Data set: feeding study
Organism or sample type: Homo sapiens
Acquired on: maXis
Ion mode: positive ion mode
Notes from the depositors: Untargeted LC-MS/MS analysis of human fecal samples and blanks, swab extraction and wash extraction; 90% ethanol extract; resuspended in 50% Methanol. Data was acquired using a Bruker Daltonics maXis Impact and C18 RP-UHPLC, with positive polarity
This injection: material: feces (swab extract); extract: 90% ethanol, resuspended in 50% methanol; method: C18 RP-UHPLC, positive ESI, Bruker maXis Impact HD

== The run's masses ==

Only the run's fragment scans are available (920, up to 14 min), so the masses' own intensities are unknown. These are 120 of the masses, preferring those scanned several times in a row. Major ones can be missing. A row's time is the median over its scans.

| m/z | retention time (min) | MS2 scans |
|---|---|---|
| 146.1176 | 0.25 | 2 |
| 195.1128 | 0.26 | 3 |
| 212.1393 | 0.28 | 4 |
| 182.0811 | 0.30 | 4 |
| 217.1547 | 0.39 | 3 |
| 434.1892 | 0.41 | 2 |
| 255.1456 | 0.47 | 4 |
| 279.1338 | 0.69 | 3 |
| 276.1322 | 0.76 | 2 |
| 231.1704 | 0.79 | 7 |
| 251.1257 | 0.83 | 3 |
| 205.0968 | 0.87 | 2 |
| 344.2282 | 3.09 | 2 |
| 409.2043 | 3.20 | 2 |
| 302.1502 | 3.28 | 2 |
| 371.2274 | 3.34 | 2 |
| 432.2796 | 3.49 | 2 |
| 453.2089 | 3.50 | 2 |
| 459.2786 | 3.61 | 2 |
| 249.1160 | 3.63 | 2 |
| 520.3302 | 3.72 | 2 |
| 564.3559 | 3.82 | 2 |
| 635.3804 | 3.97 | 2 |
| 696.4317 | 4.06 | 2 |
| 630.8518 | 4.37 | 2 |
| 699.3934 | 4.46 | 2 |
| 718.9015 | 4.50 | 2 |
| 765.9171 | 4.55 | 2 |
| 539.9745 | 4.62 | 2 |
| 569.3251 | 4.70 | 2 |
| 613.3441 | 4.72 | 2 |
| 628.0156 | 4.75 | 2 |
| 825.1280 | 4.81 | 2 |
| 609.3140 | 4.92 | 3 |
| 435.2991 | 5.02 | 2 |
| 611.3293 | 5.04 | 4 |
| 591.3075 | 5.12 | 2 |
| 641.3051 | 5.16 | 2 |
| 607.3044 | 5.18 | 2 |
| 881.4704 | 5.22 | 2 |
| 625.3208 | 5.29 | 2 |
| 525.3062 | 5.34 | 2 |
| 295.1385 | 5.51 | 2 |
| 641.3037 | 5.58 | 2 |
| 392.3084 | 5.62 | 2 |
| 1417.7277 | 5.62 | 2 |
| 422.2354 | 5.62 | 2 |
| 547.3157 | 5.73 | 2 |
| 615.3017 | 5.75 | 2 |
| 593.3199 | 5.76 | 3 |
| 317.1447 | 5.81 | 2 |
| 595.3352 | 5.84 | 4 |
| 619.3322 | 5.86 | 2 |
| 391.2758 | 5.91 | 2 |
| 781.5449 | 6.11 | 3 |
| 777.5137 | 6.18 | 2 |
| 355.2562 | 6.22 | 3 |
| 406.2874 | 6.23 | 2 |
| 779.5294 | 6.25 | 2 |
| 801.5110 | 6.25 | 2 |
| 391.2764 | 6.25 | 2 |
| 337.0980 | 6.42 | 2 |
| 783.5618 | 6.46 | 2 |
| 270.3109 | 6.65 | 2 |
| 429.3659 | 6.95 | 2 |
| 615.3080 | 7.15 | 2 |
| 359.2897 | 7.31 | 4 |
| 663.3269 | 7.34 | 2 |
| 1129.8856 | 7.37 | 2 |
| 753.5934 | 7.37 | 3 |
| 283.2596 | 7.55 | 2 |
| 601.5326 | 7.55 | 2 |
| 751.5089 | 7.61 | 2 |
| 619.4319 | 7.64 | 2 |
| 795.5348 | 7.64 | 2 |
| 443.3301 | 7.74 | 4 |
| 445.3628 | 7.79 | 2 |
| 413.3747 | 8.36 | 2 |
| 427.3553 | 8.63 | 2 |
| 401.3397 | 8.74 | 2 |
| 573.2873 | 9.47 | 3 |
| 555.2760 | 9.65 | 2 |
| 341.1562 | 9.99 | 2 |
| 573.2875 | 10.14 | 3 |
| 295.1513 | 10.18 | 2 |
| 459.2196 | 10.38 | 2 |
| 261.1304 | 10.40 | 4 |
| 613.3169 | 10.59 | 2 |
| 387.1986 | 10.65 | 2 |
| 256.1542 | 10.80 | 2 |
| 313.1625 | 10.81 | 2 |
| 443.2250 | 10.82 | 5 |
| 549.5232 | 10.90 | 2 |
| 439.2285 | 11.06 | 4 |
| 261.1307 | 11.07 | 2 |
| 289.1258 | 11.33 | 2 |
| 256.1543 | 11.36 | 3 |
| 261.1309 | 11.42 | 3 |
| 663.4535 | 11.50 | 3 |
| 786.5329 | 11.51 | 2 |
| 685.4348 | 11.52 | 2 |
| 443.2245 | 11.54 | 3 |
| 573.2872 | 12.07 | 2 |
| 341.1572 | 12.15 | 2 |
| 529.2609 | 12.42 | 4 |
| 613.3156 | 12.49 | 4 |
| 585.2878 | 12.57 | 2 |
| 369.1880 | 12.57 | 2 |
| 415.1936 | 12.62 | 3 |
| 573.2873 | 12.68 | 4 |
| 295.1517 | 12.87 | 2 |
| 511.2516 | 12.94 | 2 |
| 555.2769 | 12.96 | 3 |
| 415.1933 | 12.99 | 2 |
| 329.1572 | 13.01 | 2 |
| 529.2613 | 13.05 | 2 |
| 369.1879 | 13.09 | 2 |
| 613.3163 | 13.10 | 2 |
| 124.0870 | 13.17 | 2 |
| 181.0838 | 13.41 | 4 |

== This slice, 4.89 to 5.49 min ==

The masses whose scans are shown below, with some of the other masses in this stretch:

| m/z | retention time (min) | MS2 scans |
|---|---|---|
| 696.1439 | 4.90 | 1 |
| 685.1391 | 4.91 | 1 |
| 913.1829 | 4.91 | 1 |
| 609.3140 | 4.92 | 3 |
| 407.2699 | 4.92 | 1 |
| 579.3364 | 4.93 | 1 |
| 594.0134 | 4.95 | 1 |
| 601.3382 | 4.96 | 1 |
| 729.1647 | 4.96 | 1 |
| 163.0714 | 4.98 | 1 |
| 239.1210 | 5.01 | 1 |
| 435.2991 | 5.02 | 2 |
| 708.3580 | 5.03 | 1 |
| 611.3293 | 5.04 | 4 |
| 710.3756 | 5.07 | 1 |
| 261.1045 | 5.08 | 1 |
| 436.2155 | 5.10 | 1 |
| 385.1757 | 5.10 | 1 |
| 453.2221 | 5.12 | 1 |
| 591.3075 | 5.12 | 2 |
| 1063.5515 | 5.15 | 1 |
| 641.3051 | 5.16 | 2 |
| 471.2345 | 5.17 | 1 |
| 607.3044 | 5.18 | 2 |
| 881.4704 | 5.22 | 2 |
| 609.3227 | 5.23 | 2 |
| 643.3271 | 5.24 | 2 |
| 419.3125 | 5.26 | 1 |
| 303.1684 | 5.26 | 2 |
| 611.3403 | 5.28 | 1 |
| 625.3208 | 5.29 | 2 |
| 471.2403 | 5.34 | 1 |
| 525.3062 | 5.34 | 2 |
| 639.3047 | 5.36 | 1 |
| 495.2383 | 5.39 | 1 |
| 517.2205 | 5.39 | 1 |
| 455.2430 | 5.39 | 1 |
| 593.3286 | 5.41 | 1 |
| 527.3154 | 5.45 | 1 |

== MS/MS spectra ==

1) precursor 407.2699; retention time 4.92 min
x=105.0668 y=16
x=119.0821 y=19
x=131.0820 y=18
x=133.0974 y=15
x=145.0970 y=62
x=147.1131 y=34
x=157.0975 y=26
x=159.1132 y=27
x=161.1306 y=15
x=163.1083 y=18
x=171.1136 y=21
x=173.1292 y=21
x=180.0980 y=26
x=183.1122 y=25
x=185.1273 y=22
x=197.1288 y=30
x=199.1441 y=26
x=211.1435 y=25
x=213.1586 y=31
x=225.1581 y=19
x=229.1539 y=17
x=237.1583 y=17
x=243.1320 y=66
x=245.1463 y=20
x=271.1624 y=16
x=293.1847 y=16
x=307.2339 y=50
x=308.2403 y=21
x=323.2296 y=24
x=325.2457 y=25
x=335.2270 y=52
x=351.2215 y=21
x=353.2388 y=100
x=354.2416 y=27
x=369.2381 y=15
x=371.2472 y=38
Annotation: Mass differences fit 2 H2O to 371.2472, 3 H2O to 353.2388.

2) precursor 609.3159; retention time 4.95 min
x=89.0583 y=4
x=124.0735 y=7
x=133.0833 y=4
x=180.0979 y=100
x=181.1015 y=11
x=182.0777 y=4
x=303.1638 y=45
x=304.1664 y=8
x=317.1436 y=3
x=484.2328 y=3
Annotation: Best ion formula, uncertain: C33H43N4O7+. What was isolated is the M+2 isotope of that ion.

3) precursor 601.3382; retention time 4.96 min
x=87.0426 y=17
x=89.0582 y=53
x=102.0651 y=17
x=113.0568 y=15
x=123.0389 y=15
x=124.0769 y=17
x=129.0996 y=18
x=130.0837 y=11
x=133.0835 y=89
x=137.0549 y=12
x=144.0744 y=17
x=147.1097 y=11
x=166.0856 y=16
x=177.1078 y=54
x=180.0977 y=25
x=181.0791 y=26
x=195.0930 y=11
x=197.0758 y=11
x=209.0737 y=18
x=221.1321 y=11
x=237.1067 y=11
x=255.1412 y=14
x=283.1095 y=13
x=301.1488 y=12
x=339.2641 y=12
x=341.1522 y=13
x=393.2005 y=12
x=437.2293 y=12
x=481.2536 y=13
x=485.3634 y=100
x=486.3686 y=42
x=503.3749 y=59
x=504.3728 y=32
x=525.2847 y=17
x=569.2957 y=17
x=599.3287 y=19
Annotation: Low-mass fragments fit 102.0651 C3H8N3O+, 87.0426 C4H7O2+.

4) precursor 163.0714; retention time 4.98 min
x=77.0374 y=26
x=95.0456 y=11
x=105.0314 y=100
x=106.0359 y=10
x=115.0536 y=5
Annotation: No annotation.

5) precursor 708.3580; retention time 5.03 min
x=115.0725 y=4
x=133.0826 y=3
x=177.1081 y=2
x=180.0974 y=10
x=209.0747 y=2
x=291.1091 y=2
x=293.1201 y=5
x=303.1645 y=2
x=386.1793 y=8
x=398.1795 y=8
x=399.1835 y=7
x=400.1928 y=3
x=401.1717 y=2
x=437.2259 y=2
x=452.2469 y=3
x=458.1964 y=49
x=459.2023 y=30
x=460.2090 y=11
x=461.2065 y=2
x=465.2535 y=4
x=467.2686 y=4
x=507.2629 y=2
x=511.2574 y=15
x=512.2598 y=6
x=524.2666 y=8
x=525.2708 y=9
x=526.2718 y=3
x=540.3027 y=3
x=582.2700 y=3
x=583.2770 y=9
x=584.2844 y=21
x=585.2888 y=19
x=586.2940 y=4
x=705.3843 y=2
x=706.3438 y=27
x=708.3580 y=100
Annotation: Candidate ion formulas, none certain: C36H54NO13+ 0.19.

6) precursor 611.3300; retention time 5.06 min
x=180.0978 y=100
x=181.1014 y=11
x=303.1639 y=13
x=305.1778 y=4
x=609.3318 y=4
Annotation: Best ion formula, uncertain: C33H45N4O7+. What was isolated is the M+2 isotope of that ion.

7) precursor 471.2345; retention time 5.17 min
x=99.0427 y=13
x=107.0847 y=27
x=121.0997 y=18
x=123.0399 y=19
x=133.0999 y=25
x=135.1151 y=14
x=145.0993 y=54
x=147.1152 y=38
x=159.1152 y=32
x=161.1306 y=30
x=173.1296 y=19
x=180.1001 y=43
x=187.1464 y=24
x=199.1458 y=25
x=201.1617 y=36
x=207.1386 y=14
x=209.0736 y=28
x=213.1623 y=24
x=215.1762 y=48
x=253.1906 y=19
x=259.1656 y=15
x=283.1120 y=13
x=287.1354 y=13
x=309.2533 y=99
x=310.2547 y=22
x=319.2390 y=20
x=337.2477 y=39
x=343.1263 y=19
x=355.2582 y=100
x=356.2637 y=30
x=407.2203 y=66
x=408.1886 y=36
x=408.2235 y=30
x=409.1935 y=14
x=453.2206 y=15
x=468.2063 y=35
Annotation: Mass differences fit CH2O2 + H2O to 407.2203. Candidate ion formulas, none certain: C25H36NaO7+ 0.34.

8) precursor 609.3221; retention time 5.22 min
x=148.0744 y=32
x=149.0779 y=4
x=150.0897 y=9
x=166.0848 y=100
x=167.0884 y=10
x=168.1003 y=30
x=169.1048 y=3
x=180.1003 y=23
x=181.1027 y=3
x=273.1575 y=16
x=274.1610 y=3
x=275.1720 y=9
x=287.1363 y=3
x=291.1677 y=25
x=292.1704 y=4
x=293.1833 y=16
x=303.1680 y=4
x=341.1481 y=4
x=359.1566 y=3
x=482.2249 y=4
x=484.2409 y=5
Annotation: C33H45N4O7+; most likely C33H44N4O7 as [M+H]+. No structure assigned. Likely class: Tetrapyrroles and derivatives.
Ranked candidates for C33H44N4O7 [M+H]+:
10% CCC1=C(C)C(Cc2[nH]c(Cc3[nH]c(CC4NC(=O)C(C)=C4CCO)c(C)c3CCC(=O)O)c(CCC(=O)O)c2C)NC1=O
90% not listed
Fragment ions:
484.2409 C26H34N3O6+ (C7H11NO lost)
482.2249 C26H32N3O6+ (C7H13NO lost)
275.1720 C11H23N4O4+
273.1575 C16H21N2O2+

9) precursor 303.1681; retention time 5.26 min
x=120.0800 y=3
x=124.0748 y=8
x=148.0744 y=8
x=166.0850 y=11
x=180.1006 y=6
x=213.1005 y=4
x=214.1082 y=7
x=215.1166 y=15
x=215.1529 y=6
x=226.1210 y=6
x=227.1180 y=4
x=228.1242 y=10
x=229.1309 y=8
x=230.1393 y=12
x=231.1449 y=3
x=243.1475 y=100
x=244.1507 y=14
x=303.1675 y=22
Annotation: Tentatively CCC1=C(C)C(=O)NC1=Cc1[nH]c(C)c(CCC(=O)O)c1C or a related isomer (C17H22N2O3, [M+H]+).
Ranked candidates for C17H22N2O3 [M+H]+:
29% CCC1=C(C)C(=O)NC1=Cc1[nH]c(C)c(CCC(=O)O)c1C
5% CCC1=C(CC)C(=Cc2[nH]cc(CCC(=O)O)c2C)NC1=O
4% CCC1=C(C)C(=O)NC1=Cc1cc(C)c(CCCC(=O)O)[nH]1
62% not listed
Fragment ions:
303.1675 precursor
243.1475 C15H19N2O+ (C2H4O2 lost)
226.1210 C15H16NO+ (C2H7NO2 lost)
215.1529 C14H19N2+ (C3H4O3 lost)
215.1166 C13H15N2O+ (C4H8O2 lost)
213.1005 C13H13N2O+ (C4H10O2 lost)
180.1006 C10H14NO2+ (C7H9NO lost)
166.0850 C9H12NO2+ (C8H11NO lost)
148.0744 C9H10NO+ (C8H13NO2 lost)
124.0748 C7H10NO+ (C10H13NO2 lost)

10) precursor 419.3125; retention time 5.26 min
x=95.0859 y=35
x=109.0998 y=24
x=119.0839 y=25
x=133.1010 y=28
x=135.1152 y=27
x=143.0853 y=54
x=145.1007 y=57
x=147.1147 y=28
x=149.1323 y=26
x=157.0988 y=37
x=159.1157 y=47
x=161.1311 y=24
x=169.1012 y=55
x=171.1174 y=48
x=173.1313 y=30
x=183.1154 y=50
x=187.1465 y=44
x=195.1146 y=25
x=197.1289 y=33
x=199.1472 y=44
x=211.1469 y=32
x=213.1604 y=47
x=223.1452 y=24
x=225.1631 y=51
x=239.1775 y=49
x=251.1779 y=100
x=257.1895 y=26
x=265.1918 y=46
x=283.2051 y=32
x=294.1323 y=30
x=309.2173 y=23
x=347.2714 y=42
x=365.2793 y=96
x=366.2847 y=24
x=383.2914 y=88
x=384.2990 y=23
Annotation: The ion is C26H43O4+.
Fragment ions:
383.2914 C26H39O2+ (2 H2O lost)
347.2714 C26H35+
257.1895 C18H25O+ (C8H18O3 lost)
225.1631 C17H21+
211.1469 C16H19+
199.1472 C15H19+
187.1465 C14H19+
183.1154 C14H15+
173.1313 C13H17+
171.1174 C13H15+
169.1012 C13H13+
161.1311 C12H17+
159.1157 C12H15+
149.1323 C11H17+
145.1007 C11H13+
143.0853 C11H11+
133.1010 C10H13+
109.0998 C8H13+
95.0859 C7H11+

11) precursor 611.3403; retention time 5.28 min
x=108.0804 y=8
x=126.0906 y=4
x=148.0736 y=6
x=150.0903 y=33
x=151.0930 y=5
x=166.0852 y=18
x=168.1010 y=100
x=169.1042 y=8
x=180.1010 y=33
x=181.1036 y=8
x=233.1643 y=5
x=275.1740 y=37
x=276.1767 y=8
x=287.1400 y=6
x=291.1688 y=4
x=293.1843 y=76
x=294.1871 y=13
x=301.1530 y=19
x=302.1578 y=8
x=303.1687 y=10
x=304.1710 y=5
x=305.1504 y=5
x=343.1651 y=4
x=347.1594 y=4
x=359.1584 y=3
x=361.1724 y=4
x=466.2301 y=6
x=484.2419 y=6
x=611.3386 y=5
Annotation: C33H47N4O7+; most likely C33H46N4O7 as [M+H]+. No structure assigned.
Fragment ions:
611.3386 precursor
484.2419 C26H34N3O6+ (C7H13NO lost)
466.2301 C26H32N3O5+ (C7H15NO2 lost)
343.1651 C19H23N2O4+
305.1504 C16H21N2O4+
303.1687 C17H23N2O3+
301.1530 C17H21N2O3+
293.1843 C16H25N2O3+
291.1688 C16H23N2O3+
287.1400 C16H19N2O3+
275.1740 C16H23N2O2+
233.1643 C14H21N2O+
180.1010 C10H14NO2+
168.1010 C9H14NO2+
166.0852 C9H12NO2+
150.0903 C9H12NO+
126.0906 C7H12NO+
108.0804 C7H10N+

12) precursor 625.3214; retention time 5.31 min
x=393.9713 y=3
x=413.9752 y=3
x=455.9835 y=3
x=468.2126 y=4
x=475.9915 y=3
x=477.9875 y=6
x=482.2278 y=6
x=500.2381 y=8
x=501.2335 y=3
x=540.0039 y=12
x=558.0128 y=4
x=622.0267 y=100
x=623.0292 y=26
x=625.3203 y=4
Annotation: Best ion formula, uncertain: C33H45N4O8+. The call may need more than this one scan. Much of the strong signal is not assigned to this ion.

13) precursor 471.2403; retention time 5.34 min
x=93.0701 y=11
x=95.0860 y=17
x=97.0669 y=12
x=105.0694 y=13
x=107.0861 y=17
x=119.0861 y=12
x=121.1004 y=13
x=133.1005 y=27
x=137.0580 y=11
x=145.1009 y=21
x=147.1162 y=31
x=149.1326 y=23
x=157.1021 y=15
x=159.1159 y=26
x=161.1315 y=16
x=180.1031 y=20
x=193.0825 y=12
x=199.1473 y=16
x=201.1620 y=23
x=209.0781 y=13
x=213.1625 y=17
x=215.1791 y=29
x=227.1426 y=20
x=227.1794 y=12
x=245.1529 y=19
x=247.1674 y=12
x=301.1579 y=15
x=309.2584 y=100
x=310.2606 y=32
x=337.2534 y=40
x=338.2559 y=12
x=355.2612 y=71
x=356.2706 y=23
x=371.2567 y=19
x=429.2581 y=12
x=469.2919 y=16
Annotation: C24H39O7S+; most likely C24H38O7S as [M+H]+. No structure assigned.
Ranked candidates for C24H38O7S [M+H]+:
13% CC(CCC(=O)O)C1CCC2C3CCC4CC(OS(=O)(=O)O)CCC4(C)C3CC(=O)C12C (in silico)
87% not listed
Fragment ions:
371.2567 C24H35O3+
337.2534 C21H37OS+ (C3H2O6 lost)
247.1674 C16H23O2+
245.1529 C16H21O2+
227.1794 C17H23+
227.1426 C16H19O+
215.1791 C16H23+
213.1625 C16H21+
201.1620 C15H21+
199.1473 C15H19+
161.1315 C12H17+
159.1159 C12H15+
157.1021 C12H13+
149.1326 C11H17+
147.1162 C11H15+
145.1009 C11H13+
133.1005 C10H13+
121.1004 C9H13+
119.0861 C9H11+
107.0861 C8H11+
105.0694 C8H9+
95.0860 C7H11+
93.0701 C7H9+

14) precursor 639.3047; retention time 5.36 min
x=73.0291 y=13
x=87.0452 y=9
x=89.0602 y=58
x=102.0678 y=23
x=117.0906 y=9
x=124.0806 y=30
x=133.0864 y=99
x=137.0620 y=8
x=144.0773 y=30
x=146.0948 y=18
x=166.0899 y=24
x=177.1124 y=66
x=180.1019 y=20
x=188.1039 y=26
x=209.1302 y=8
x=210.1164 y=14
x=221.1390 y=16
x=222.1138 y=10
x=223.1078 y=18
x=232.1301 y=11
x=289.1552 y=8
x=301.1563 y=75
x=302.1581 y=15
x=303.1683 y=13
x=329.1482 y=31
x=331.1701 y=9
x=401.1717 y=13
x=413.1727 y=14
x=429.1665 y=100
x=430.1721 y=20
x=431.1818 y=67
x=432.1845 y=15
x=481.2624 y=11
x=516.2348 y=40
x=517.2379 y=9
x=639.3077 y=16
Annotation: Low-mass fragments fit 89.0602 C4H9O2+, 73.0291 C3H5O2+.

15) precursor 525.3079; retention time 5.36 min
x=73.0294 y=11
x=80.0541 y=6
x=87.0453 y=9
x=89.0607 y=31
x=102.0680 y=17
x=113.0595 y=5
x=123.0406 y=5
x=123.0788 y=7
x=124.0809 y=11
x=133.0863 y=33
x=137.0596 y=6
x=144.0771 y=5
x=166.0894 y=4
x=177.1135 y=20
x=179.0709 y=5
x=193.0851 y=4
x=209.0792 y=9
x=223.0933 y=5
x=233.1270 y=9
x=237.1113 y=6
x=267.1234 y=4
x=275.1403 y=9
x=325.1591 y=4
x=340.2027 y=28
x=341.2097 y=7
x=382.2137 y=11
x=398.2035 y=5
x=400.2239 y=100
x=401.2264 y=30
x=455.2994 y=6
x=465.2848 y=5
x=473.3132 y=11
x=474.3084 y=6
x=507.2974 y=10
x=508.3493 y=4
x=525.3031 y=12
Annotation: Low-mass fragments fit 133.0863 C6H13O3+, 89.0607 C4H9O2+, 73.0294 C3H5O2+.

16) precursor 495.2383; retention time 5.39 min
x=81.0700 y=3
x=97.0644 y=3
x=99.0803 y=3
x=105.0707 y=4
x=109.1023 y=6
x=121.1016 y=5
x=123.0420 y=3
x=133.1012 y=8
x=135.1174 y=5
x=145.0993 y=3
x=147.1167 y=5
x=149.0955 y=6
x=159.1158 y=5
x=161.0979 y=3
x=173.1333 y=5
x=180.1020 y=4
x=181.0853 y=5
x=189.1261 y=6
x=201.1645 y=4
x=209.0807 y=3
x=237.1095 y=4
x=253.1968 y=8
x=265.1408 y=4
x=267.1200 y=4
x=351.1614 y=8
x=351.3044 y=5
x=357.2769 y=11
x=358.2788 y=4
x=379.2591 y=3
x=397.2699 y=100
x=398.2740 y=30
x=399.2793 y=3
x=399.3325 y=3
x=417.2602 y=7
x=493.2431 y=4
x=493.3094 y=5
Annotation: Best ion formula, uncertain: C24H40NaO7S+.
Fragment ions:
417.2602 C23H38NaO5+ (CH2O2S lost)
397.2699 C24H38NaO3+ (H2O4S lost)
357.2769 C22H38NaO2+ (C2H2O5S lost)
237.1095 C11H18NaO4+
181.0853 C10H13O3+
173.1333 C13H17+
159.1158 C12H15+
149.0955 C10H13O+
147.1167 C11H15+
135.1174 C10H15+
133.1012 C10H13+
121.1016 C9H13+

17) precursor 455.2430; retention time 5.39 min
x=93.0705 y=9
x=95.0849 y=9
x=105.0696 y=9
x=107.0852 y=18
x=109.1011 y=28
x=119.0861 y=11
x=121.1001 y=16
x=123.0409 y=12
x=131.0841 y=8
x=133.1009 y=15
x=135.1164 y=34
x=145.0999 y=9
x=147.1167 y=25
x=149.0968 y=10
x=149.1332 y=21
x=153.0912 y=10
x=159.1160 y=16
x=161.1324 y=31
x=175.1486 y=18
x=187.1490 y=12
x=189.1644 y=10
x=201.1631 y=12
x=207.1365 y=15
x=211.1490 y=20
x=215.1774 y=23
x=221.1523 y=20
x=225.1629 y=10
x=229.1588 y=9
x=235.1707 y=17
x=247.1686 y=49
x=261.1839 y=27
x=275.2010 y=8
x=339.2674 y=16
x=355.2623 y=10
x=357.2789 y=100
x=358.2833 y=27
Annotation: [M+H-H2O]+ of C24H40O7S; probably CC(CCC(=O)O)C1CCC2C3CCC4CC(OS(=O)(=O)O)CCC4(C)C3CC(O)C12C or a near isomer.
Ranked candidates for C24H40O7S [M+H-H2O]+:
18% CC(CCC(=O)O)C1CCC2C3CCC4CC(OS(=O)(=O)O)CCC4(C)C3CC(O)C12C
3% deoxycholic acid sulfate, CC(CCC(=O)OS(=O)(=O)O)C1CCC2C3C(O)CC4CCCCC4(C)C3CC(O)C12C
79% not listed
Fragment ions:
357.2789 C24H37O2+ (H2O4S lost)
355.2623 C24H35O2+
275.2010 C18H27O2+ (C6H12O4S lost)
261.1839 C17H25O2+ (C7H14O4S lost)
247.1686 C16H23O2+
229.1588 C16H21O+
225.1629 C17H21+
221.1523 C14H21O2+
215.1774 C16H23+
211.1490 C16H19+
207.1365 C13H19O2+
201.1631 C15H21+
189.1644 C14H21+
187.1490 C14H19+
175.1486 C13H19+
161.1324 C12H17+
159.1160 C12H15+
153.0912 C9H13O2+
149.1332 C11H17+
149.0968 C10H13O+
147.1167 C11H15+
145.0999 C11H13+
135.1164 C10H15+
133.1009 C10H13+
131.0841 C10H11+
121.1001 C9H13+
119.0861 C9H11+
109.1011 C8H13+
107.0852 C8H11+
105.0696 C8H9+
95.0849 C7H11+
93.0705 C7H9+

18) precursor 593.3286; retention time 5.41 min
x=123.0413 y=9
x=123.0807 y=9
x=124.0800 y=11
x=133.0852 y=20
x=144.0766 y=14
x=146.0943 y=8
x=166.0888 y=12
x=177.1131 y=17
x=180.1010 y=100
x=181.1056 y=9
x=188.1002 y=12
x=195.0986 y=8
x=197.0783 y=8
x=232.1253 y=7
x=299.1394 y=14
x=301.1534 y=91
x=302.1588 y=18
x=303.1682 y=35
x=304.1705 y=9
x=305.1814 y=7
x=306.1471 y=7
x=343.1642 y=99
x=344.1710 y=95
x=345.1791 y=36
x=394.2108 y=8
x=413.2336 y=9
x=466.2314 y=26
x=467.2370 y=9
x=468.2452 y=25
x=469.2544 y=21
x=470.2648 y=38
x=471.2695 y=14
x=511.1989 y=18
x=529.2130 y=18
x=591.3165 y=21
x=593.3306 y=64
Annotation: Unassigned.

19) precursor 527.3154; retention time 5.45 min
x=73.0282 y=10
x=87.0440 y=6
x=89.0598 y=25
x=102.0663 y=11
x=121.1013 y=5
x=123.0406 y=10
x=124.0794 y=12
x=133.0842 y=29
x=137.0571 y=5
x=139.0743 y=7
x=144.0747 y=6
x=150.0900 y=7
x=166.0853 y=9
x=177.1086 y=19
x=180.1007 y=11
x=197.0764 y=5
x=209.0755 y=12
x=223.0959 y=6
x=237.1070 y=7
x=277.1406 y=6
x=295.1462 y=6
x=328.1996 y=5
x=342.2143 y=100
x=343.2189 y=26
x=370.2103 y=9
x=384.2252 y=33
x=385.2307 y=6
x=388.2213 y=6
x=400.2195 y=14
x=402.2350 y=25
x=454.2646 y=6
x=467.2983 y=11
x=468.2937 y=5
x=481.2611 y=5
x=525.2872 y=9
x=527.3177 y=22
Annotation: Low-mass fragments fit 121.1013 C9H13+, 89.0598 C4H9O2+, 87.0440 C4H7O2+, 73.0282 C3H5O2+.

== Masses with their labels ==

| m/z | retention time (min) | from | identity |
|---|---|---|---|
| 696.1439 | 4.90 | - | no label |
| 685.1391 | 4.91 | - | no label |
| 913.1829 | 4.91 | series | likely an ethoxylated polymer, in a series with steps of C2H4O |
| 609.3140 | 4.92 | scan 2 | perhaps an isotope peak of C33H43N4O7+ |
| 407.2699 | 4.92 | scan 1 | no label |
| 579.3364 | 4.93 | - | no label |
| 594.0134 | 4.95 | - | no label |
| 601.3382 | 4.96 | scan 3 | no label |
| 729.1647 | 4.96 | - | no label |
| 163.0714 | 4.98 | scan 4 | no label |
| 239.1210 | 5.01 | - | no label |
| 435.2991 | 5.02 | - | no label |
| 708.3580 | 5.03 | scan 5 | no label |
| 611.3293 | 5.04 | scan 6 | perhaps an isotope peak of C33H45N4O7+ |
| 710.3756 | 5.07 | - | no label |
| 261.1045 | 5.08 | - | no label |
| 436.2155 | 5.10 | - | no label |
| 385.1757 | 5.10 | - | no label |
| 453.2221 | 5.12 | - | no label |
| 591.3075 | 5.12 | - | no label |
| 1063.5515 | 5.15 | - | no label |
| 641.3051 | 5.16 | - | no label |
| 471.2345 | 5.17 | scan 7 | no label |
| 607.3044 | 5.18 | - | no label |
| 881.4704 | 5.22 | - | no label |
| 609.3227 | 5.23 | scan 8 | probably C33H44N4O7 [M+H]+ |
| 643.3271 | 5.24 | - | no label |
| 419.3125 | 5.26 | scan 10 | C26H43O4+ |
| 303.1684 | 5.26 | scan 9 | tentatively CCC1=C(C)C(=O)NC1=Cc1[nH]c(C)c(CCC(=O)O)c1C or an isomer, C17H22N2O3 [M+H]+ |
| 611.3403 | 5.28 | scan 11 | probably C33H46N4O7 [M+H]+ |
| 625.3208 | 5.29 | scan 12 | tentatively C33H45N4O8+ (the spectrum may be mixed) |
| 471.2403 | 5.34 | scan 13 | probably C24H38O7S [M+H]+ |
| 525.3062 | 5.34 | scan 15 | no label |
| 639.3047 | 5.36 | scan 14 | no label |
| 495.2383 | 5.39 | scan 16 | tentatively C24H40NaO7S+ |
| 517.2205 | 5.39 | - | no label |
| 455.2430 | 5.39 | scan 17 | likely CC(CCC(=O)O)C1CCC2C3CCC4CC(OS(=O)(=O)O)CCC4(C)C3CC(O)C12C or an isomer, C24H40O7S [M+H-H2O]+ |
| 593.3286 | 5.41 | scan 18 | no label |
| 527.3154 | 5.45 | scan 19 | no label |